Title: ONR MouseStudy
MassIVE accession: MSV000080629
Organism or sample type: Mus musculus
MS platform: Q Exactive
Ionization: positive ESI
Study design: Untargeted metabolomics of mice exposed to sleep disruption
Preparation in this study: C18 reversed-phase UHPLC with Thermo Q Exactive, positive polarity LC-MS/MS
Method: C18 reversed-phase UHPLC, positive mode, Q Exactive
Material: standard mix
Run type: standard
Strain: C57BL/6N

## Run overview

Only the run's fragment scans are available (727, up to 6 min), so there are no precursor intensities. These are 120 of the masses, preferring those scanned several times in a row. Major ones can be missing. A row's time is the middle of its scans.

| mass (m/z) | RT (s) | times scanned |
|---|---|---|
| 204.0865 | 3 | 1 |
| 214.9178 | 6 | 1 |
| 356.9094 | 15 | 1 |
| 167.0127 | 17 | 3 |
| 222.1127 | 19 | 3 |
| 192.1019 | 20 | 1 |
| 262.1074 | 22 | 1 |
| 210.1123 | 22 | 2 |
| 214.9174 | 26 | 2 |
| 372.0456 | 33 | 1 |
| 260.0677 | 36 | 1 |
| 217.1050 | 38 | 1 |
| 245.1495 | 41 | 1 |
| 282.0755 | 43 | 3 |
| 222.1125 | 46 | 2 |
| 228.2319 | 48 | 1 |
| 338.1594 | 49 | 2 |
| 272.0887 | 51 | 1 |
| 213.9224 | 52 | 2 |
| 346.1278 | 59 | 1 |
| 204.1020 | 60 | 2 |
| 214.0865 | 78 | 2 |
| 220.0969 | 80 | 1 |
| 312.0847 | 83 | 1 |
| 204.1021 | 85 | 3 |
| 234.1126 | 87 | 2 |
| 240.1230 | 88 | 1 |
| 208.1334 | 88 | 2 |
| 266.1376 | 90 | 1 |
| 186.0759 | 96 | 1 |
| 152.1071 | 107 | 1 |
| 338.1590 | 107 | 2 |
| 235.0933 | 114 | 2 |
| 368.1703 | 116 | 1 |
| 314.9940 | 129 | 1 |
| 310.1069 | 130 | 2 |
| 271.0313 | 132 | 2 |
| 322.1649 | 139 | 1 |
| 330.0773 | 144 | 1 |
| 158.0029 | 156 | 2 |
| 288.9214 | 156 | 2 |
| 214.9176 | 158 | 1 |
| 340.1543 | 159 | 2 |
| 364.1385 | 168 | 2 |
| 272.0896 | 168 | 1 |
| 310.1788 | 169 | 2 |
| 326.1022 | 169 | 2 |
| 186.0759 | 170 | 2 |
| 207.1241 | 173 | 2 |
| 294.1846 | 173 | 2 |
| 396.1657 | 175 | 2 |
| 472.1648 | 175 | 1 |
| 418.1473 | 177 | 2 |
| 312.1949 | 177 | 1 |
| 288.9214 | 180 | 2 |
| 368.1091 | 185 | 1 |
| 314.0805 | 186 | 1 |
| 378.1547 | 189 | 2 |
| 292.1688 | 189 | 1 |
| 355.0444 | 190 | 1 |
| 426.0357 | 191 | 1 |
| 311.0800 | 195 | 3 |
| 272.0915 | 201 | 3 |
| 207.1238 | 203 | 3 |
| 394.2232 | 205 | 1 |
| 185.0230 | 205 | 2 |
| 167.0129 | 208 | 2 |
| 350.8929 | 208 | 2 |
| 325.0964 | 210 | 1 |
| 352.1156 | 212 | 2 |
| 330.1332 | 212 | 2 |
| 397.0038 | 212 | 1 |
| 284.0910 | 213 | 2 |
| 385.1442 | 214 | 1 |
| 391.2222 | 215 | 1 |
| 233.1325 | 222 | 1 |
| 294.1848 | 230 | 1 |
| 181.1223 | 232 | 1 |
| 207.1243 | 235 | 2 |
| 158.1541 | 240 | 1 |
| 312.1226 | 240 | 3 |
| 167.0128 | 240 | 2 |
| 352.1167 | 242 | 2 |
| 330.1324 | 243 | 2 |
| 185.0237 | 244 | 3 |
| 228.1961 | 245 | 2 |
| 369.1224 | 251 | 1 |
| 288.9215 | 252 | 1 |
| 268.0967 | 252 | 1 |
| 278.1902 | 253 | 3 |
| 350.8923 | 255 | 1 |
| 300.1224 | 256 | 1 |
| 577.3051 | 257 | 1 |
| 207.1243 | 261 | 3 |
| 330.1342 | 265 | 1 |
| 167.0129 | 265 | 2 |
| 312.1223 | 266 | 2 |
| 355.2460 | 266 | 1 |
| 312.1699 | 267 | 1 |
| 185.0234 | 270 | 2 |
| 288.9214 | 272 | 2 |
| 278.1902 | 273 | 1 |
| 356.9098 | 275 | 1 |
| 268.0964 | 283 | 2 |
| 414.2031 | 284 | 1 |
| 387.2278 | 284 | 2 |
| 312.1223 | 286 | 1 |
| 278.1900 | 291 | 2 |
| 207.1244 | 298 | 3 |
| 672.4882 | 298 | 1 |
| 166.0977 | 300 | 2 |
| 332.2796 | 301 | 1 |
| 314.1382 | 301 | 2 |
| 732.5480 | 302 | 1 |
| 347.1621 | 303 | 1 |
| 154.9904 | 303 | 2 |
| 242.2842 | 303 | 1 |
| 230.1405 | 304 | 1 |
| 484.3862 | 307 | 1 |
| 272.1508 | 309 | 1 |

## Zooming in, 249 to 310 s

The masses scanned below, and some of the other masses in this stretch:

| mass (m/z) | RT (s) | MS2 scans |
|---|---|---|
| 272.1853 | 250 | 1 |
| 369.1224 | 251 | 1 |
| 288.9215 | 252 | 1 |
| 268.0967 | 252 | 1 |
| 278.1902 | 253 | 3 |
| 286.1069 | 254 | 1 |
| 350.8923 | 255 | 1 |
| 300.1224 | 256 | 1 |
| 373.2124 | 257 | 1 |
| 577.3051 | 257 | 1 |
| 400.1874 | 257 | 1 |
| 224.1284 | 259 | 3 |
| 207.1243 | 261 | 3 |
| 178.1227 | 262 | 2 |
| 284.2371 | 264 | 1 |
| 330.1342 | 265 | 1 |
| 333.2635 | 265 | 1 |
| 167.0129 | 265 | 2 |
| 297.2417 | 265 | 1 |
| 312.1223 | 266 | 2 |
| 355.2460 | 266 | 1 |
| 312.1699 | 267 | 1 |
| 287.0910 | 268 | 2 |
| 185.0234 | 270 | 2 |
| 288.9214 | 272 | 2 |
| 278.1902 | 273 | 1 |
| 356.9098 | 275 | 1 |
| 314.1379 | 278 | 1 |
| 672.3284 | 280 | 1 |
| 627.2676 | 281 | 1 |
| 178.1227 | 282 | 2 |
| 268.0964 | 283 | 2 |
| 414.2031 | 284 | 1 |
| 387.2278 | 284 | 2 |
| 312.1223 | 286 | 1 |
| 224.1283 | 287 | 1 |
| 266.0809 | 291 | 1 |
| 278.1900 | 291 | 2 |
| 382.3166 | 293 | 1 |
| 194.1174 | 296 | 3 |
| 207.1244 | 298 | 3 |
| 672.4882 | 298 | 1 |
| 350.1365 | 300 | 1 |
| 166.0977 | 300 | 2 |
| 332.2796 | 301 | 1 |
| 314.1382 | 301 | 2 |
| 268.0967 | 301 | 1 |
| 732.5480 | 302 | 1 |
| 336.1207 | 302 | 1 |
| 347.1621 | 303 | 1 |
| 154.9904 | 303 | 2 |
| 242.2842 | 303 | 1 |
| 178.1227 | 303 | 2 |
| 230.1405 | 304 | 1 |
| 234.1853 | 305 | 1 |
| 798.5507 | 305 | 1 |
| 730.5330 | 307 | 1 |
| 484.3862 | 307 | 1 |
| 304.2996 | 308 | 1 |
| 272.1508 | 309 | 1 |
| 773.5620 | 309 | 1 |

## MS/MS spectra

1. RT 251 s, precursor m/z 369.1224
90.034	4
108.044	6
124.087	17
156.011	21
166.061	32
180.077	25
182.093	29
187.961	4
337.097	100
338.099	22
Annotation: Ion C15H21N4O5S+, likely [M+H]+ of C15H20N4O5S; structure open. Estimated probability 0.99. Class: Benzene and substituted derivatives.
Annotated peaks:
337.097 = C14H17N4O4S+ (CH4O lost)
182.093 = C8H12N3O2+
180.077 = C8H10N3O2+
166.061 = C7H8N3O2+
156.011 = C6H6NO2S+
124.087 = C6H10N3+
108.044 = C6H6NO+

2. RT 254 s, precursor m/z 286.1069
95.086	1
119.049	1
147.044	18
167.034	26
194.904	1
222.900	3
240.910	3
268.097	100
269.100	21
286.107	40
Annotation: Ion formula C16H16NO4+; adduct and structure open. Estimated probability 0.99. Class: Coumarins and derivatives.
Annotated peaks:
286.107 = C16H16NO4+ precursor
268.097 = C16H14NO3+ (H2O lost)
167.034 = C8H7O4+
147.044 = C9H7O2+

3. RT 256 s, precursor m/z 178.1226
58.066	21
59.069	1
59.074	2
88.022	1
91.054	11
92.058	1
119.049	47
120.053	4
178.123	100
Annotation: Ion formula C11H16NO+; adduct and structure open. Estimated probability 1.00. Class: Benzene and substituted derivatives.
Possible structures for C11H16NO [M]+ (probability):
(3-formylphenyl)methyl-trimethylazanium, C[N+](C)(C)Cc1cccc(C=O)c1, p=0.34
(2-formylphenyl)methyl-trimethylazanium, C[N+](C)(C)Cc1ccccc1C=O, p=0.27
trimethyl(phenacyl)azanium, C[N+](C)(C)CC(=O)c1ccccc1, p=0.16
(4-formylphenyl)methyl-trimethylazanium, C[N+](C)(C)Cc1ccc(C=O)cc1, p=0.04
none of these, p=0.19
Annotated peaks:
178.123 = C11H16NO+ precursor
119.049 = C8H7O+ (C3H9N lost)
91.054 = C7H7+ (C4H9NO lost)
58.066 = C3H8N+

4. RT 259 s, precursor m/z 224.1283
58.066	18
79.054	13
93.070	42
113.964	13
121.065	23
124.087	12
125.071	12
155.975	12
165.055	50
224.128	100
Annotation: Ion formula C12H18NO3+; adduct and structure open. Estimated probability 1.00.
Annotated peaks:
224.128 = C12H18NO3+ precursor
165.055 = C9H9O3+ (C3H9N lost)
121.065 = C8H9O+
93.070 = C7H9+
79.054 = C6H7+
58.066 = C3H8N+

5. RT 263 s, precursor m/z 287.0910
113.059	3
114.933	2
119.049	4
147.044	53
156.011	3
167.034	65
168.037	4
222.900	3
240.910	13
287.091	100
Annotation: Neutral formula C16H14O5 ([M+H]+); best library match Sakuranetin, SMILES COc1cc(O)c2c(c1)OC(c1ccc(O)cc1)CC2=O. Class: Flavonoids.
Annotated peaks:
287.091 = C16H15O5+ precursor
167.034 = C8H7O4+
147.044 = C9H7O2+
119.049 = C8H7O+

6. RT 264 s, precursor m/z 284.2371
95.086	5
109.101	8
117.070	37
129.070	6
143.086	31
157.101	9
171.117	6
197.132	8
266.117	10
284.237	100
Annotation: Ion C20H30N+, likely [M+H]+ of C20H29N; structure open. Estimated probability 0.89.
Possible structures for C20H29N [M+H]+ (probability):
CN(C)CCC=C1c2ccccc2CCC2CCCCC12, p=0.28
none of these, p=0.72
Annotated peaks:
284.237 = C20H30N+ precursor
197.132 = C15H17+ (C5H13N lost)
171.117 = C13H15+
157.101 = C12H13+
143.086 = C11H11+
129.070 = C10H9+
117.070 = C9H9+
109.101 = C8H13+
95.086 = C7H11+

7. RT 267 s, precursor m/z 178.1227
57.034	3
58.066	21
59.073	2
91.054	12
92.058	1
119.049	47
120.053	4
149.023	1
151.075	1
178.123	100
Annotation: Ion formula C11H16NO+; adduct and structure open. Estimated probability 1.00. Class: Benzene and substituted derivatives.
Possible structures for C11H16NO [M]+ (probability):
(3-formylphenyl)methyl-trimethylazanium, C[N+](C)(C)Cc1cccc(C=O)c1, p=0.34
(2-formylphenyl)methyl-trimethylazanium, C[N+](C)(C)Cc1ccccc1C=O, p=0.27
trimethyl(phenacyl)azanium, C[N+](C)(C)CC(=O)c1ccccc1, p=0.16
(4-formylphenyl)methyl-trimethylazanium, C[N+](C)(C)Cc1ccc(C=O)cc1, p=0.04
none of these, p=0.19
Annotated peaks:
178.123 = C11H16NO+ precursor
119.049 = C8H7O+ (C3H9N lost)
91.054 = C7H7+ (C4H9NO lost)
58.066 = C3H8N+
57.034 = C3H5O+

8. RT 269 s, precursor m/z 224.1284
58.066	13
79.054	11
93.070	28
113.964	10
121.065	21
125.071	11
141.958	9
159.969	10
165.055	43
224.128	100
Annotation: Ion formula C12H18NO3+; adduct and structure open. Estimated probability 1.00.
Annotated peaks:
224.128 = C12H18NO3+ precursor
165.055 = C9H9O3+ (C3H9N lost)
121.065 = C8H9O+
93.070 = C7H9+
79.054 = C6H7+
58.066 = C3H8N+

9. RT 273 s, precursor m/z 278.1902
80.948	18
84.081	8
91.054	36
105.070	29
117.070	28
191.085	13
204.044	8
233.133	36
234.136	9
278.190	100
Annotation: Ion formula C20H24N+; adduct and structure open. Estimated probability 1.00. Class: Dibenzocycloheptenes.
Annotated peaks:
278.190 = C20H24N+ precursor
233.133 = C18H17+ (C2H7N lost)
191.085 = C15H11+ (C5H13N lost)
117.070 = C9H9+
105.070 = C8H9+
91.054 = C7H7+
84.081 = C5H10N+

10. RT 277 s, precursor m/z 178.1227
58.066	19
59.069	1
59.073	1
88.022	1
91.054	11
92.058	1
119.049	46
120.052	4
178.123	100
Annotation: Ion formula C11H16NO+; adduct and structure open. Estimated probability 1.00. Class: Benzene and substituted derivatives.
Possible structures for C11H16NO [M]+ (probability):
(3-formylphenyl)methyl-trimethylazanium, C[N+](C)(C)Cc1cccc(C=O)c1, p=0.34
(2-formylphenyl)methyl-trimethylazanium, C[N+](C)(C)Cc1ccccc1C=O, p=0.27
trimethyl(phenacyl)azanium, C[N+](C)(C)CC(=O)c1ccccc1, p=0.16
(4-formylphenyl)methyl-trimethylazanium, C[N+](C)(C)Cc1ccc(C=O)cc1, p=0.04
none of these, p=0.19
Annotated peaks:
178.123 = C11H16NO+ precursor
119.049 = C8H7O+ (C3H9N lost)
91.054 = C7H7+ (C4H9NO lost)
58.066 = C3H8N+

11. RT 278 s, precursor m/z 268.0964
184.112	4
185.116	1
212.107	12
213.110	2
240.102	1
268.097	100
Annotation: Ion formula C16H14NO3+; adduct and structure open. Estimated probability 0.99. Class: Coumarins and derivatives.
Annotated peaks:
268.097 = C16H14NO3+ precursor
240.102 = C15H14NO2+ (CO lost)
212.107 = C14H14NO+ (C2O2 lost)
184.112 = C13H14N+ (C3O3 lost)

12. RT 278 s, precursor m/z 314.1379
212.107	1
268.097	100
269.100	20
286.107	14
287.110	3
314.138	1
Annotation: Coumarin 314, CCOC(=O)c1cc2cc3c4c(c2oc1=O)CCCN4CCC3; C18H19NO4, [M+H]+. No standard was run. Estimated probability 0.93. Class: Coumarins and derivatives.
Possible structures for C18H19NO4 [M+H]+ (probability):
Coumarin 314, CCOC(=O)c1cc2cc3c4c(c2oc1=O)CCCN4CCC3, p=0.93
none of these, p=0.07
Annotated peaks:
314.138 = C18H20NO4+ precursor
286.107 = C16H16NO4+ (C2H4 lost)
268.097 = C16H14NO3+ (C2H6O lost)

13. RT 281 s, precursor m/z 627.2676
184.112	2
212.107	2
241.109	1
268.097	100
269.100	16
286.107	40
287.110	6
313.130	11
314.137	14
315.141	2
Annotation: Comes out with scan 12, and the two masses fit one molecule, C18H19NO4, as [M+H]+ there and [2M+H]+ here. That would make the ion C36H39N2O8+.
Annotated peaks:
314.137 = C15H22O7+•
313.130 = C18H19NO4+•
286.107 = C16H16NO4+
268.097 = C16H14NO3+

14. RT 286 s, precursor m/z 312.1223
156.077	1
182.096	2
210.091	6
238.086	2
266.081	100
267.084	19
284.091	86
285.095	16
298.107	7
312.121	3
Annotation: Ion formula C18H18NO4+; adduct and structure open. Estimated probability 0.98.
Annotated peaks:
312.121 = C18H18NO4+ precursor
298.107 = C17H16NO4+ (CH2 lost)
284.091 = C16H14NO4+ (C2H4 lost)
266.081 = C16H12NO3+ (C2H6O lost)
210.091 = C14H12NO+

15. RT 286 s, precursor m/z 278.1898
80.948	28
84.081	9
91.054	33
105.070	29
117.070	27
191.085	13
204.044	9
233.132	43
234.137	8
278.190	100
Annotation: Ion formula C20H24N+; adduct and structure open. Estimated probability 1.00. Class: Dibenzocycloheptenes.
Annotated peaks:
278.190 = C20H24N+ precursor
233.132 = C18H17+ (C2H7N lost)
191.085 = C15H11+ (C5H13N lost)
117.070 = C9H9+
105.070 = C8H9+
91.054 = C7H7+
84.081 = C5H10N+

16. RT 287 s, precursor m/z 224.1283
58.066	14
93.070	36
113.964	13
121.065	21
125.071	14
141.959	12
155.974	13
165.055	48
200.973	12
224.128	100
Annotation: Ion formula C12H18NO3+; adduct and structure open. Estimated probability 0.99.
Annotated peaks:
224.128 = C12H18NO3+ precursor
165.055 = C9H9O3+ (C3H9N lost)
121.065 = C8H9O+
93.070 = C7H9+
58.066 = C3H8N+

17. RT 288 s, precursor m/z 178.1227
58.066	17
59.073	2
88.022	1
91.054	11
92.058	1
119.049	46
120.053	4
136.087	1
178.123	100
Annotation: Ion formula C11H16NO+; adduct and structure open. Estimated probability 1.00. Class: Benzene and substituted derivatives.
Possible structures for C11H16NO [M]+ (probability):
(3-formylphenyl)methyl-trimethylazanium, C[N+](C)(C)Cc1cccc(C=O)c1, p=0.34
(2-formylphenyl)methyl-trimethylazanium, C[N+](C)(C)Cc1ccccc1C=O, p=0.27
trimethyl(phenacyl)azanium, C[N+](C)(C)CC(=O)c1ccccc1, p=0.16
(4-formylphenyl)methyl-trimethylazanium, C[N+](C)(C)Cc1ccc(C=O)cc1, p=0.04
none of these, p=0.19
Annotated peaks:
178.123 = C11H16NO+ precursor
119.049 = C8H7O+ (C3H9N lost)
91.054 = C7H7+ (C4H9NO lost)
58.066 = C3H8N+

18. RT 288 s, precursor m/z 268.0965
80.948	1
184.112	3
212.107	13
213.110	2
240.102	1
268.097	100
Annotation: Ion formula C16H14NO3+; adduct and structure open. Estimated probability 0.99. Class: Coumarins and derivatives.
Annotated peaks:
268.097 = C16H14NO3+ precursor
240.102 = C15H14NO2+ (CO lost)
212.107 = C14H14NO+ (C2O2 lost)
184.112 = C13H14N+ (C3O3 lost)

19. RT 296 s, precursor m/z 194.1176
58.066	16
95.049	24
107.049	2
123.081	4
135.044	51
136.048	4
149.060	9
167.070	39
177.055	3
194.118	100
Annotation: Ion formula C11H16NO2+; adduct and structure open. Estimated probability 0.97.
Annotated peaks:
194.118 = C11H16NO2+ precursor
149.060 = C9H9O2+ (C2H7N lost)
135.044 = C8H7O2+ (C3H9N lost)
123.081 = C8H11O+ (C3H5NO lost)
95.049 = C6H7O+ (C5H9NO lost)
58.066 = C3H8N+

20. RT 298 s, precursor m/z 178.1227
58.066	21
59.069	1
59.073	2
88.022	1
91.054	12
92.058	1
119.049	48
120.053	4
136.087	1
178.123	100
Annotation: Ion formula C11H16NO+; adduct and structure open. Estimated probability 1.00. Class: Benzene and substituted derivatives.
Possible structures for C11H16NO [M]+ (probability):
(3-formylphenyl)methyl-trimethylazanium, C[N+](C)(C)Cc1cccc(C=O)c1, p=0.34
(2-formylphenyl)methyl-trimethylazanium, C[N+](C)(C)Cc1ccccc1C=O, p=0.27
trimethyl(phenacyl)azanium, C[N+](C)(C)CC(=O)c1ccccc1, p=0.16
(4-formylphenyl)methyl-trimethylazanium, C[N+](C)(C)Cc1ccc(C=O)cc1, p=0.04
none of these, p=0.19
Annotated peaks:
178.123 = C11H16NO+ precursor
119.049 = C8H7O+ (C3H9N lost)
91.054 = C7H7+ (C4H9NO lost)
58.066 = C3H8N+

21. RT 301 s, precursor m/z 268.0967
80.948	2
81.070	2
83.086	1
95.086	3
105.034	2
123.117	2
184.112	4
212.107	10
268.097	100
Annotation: Ion formula probably C16H14NO3+. Estimated probability 0.68.
Annotated peaks:
268.097 = C16H14NO3+ precursor
212.107 = C14H14NO+ (C2O2 lost)
184.112 = C13H14N+ (C3O3 lost)
105.034 = C7H5O+
81.070 = C6H9+

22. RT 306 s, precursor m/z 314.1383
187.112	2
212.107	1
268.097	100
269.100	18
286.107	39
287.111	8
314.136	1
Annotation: Coumarin 314, CCOC(=O)c1cc2cc3c4c(c2oc1=O)CCCN4CCC3; C18H19NO4, [M+H]+. No standard was run. Estimated probability 0.94. Class: Coumarins and derivatives.
Possible structures for C18H19NO4 [M+H]+ (probability):
Coumarin 314, CCOC(=O)c1cc2cc3c4c(c2oc1=O)CCCN4CCC3, p=0.94
none of these, p=0.06
Annotated peaks:
314.136 = C18H20NO4+ precursor
286.107 = C16H16NO4+ (C2H4 lost)
268.097 = C16H14NO3+ (C2H6O lost)

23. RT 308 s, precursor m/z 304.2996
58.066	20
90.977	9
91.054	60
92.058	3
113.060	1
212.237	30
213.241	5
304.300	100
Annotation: Ion formula C21H38N+; adduct and structure open. Estimated probability 1.00. Class: Benzene and substituted derivatives.
Annotated peaks:
304.300 = C21H38N+ precursor
212.237 = C14H30N+ (C7H8 lost)
91.054 = C7H7+
58.066 = C3H8N+

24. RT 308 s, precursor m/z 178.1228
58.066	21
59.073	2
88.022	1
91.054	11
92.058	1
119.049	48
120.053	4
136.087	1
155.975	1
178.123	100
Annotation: Ion formula C11H16NO+; adduct and structure open. Estimated probability 1.00. Class: Benzene and substituted derivatives.
Possible structures for C11H16NO [M]+ (probability):
(3-formylphenyl)methyl-trimethylazanium, C[N+](C)(C)Cc1cccc(C=O)c1, p=0.34
(2-formylphenyl)methyl-trimethylazanium, C[N+](C)(C)Cc1ccccc1C=O, p=0.27
trimethyl(phenacyl)azanium, C[N+](C)(C)CC(=O)c1ccccc1, p=0.16
(4-formylphenyl)methyl-trimethylazanium, C[N+](C)(C)Cc1ccc(C=O)cc1, p=0.04
none of these, p=0.19
Annotated peaks:
178.123 = C11H16NO+ precursor
119.049 = C8H7O+ (C3H9N lost)
91.054 = C7H7+ (C4H9NO lost)
58.066 = C3H8N+

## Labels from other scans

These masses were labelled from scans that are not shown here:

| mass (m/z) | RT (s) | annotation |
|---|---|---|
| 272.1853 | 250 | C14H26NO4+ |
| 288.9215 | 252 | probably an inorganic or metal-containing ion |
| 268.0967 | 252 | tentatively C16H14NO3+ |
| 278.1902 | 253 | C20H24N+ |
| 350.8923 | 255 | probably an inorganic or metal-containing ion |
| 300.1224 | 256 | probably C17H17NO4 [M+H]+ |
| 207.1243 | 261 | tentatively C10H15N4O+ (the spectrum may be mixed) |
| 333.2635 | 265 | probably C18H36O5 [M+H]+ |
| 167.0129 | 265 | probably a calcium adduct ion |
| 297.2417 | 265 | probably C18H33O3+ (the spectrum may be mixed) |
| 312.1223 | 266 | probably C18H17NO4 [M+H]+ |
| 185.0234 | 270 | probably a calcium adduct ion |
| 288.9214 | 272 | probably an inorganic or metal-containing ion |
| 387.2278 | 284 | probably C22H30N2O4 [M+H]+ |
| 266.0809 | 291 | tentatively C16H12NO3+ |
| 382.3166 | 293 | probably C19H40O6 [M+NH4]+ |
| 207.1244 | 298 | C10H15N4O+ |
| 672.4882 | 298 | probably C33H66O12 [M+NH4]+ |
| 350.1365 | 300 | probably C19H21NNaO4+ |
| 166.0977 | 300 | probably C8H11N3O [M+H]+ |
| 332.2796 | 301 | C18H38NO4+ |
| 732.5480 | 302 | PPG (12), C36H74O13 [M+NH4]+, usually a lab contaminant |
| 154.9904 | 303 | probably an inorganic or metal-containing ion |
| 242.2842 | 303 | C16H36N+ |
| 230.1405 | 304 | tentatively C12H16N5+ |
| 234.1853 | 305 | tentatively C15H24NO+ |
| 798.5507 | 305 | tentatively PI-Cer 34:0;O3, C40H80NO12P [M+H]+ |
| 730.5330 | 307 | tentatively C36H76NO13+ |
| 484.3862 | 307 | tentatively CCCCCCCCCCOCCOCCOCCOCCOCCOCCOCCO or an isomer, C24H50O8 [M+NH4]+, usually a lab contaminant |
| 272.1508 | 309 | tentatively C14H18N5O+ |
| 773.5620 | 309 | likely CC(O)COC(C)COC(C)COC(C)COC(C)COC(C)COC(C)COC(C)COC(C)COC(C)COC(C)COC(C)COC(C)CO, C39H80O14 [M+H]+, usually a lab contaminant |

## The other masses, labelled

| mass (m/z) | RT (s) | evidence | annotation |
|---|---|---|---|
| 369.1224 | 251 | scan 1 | probably C15H20N4O5S [M+H]+ |
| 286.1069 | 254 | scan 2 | C16H16NO4+ |
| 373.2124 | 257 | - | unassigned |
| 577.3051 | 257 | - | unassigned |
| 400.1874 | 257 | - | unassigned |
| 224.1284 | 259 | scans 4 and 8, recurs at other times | C12H18NO3+ (perhaps background, or a peak's tail) |
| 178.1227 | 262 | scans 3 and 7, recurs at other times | C11H16NO+ (perhaps background, or a peak's tail) |
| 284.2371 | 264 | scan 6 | probably C20H29N [M+H]+ |
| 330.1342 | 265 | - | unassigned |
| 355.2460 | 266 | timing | probably [M+Na]+ of the molecule that gives 333.2635 (C18H36O5) |
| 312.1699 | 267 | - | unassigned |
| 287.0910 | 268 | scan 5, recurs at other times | putatively Sakuranetin, C16H14O5 [M+H]+ (perhaps background, or a peak's tail) |
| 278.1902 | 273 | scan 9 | C20H24N+ |
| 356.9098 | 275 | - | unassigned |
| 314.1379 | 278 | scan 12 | Coumarin 314, C18H19NO4 [M+H]+, usually a lab contaminant |
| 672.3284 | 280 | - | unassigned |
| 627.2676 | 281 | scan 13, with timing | probably [2M+H]+ of the molecule that gives 314.1379 (Coumarin 314), usually a lab contaminant |
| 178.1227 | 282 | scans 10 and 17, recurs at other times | C11H16NO+ (perhaps background, or a peak's tail) |
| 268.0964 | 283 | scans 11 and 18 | C16H14NO3+ |
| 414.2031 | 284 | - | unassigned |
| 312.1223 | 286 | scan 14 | C18H18NO4+ |
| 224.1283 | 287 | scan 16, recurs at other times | C12H18NO3+ (perhaps background, or a peak's tail) |
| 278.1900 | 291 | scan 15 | C20H24N+ |
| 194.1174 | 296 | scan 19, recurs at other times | C11H16NO2+ (perhaps background, or a peak's tail) |
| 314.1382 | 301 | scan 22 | Coumarin 314, C18H19NO4 [M+H]+, usually a lab contaminant |
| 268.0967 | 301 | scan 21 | tentatively C16H14NO3+ |
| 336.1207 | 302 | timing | probably [M+Na]+ of the molecule that gives 314.1382 (Coumarin 314), usually a lab contaminant |
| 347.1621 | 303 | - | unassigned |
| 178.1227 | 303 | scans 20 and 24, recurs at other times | C11H16NO+ (perhaps background, or a peak's tail) |
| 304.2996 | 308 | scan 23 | C21H38N+ |

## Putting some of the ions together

- At 265 s, 2 masses probably come from one molecule, C18H36O5: 333.2635 [M+H]+ and 355.2460 [M+Na]+.
- At 278 s, 2 masses probably come from one molecule, Coumarin 314 (C18H19NO4), usually a lab contaminant: 314.1379 [M+H]+ and 627.2676 [2M+H]+.
- At 301 s, 2 masses probably come from one molecule, Coumarin 314 (C18H19NO4), usually a lab contaminant: 314.1382 [M+H]+ and 336.1207 [M+Na]+.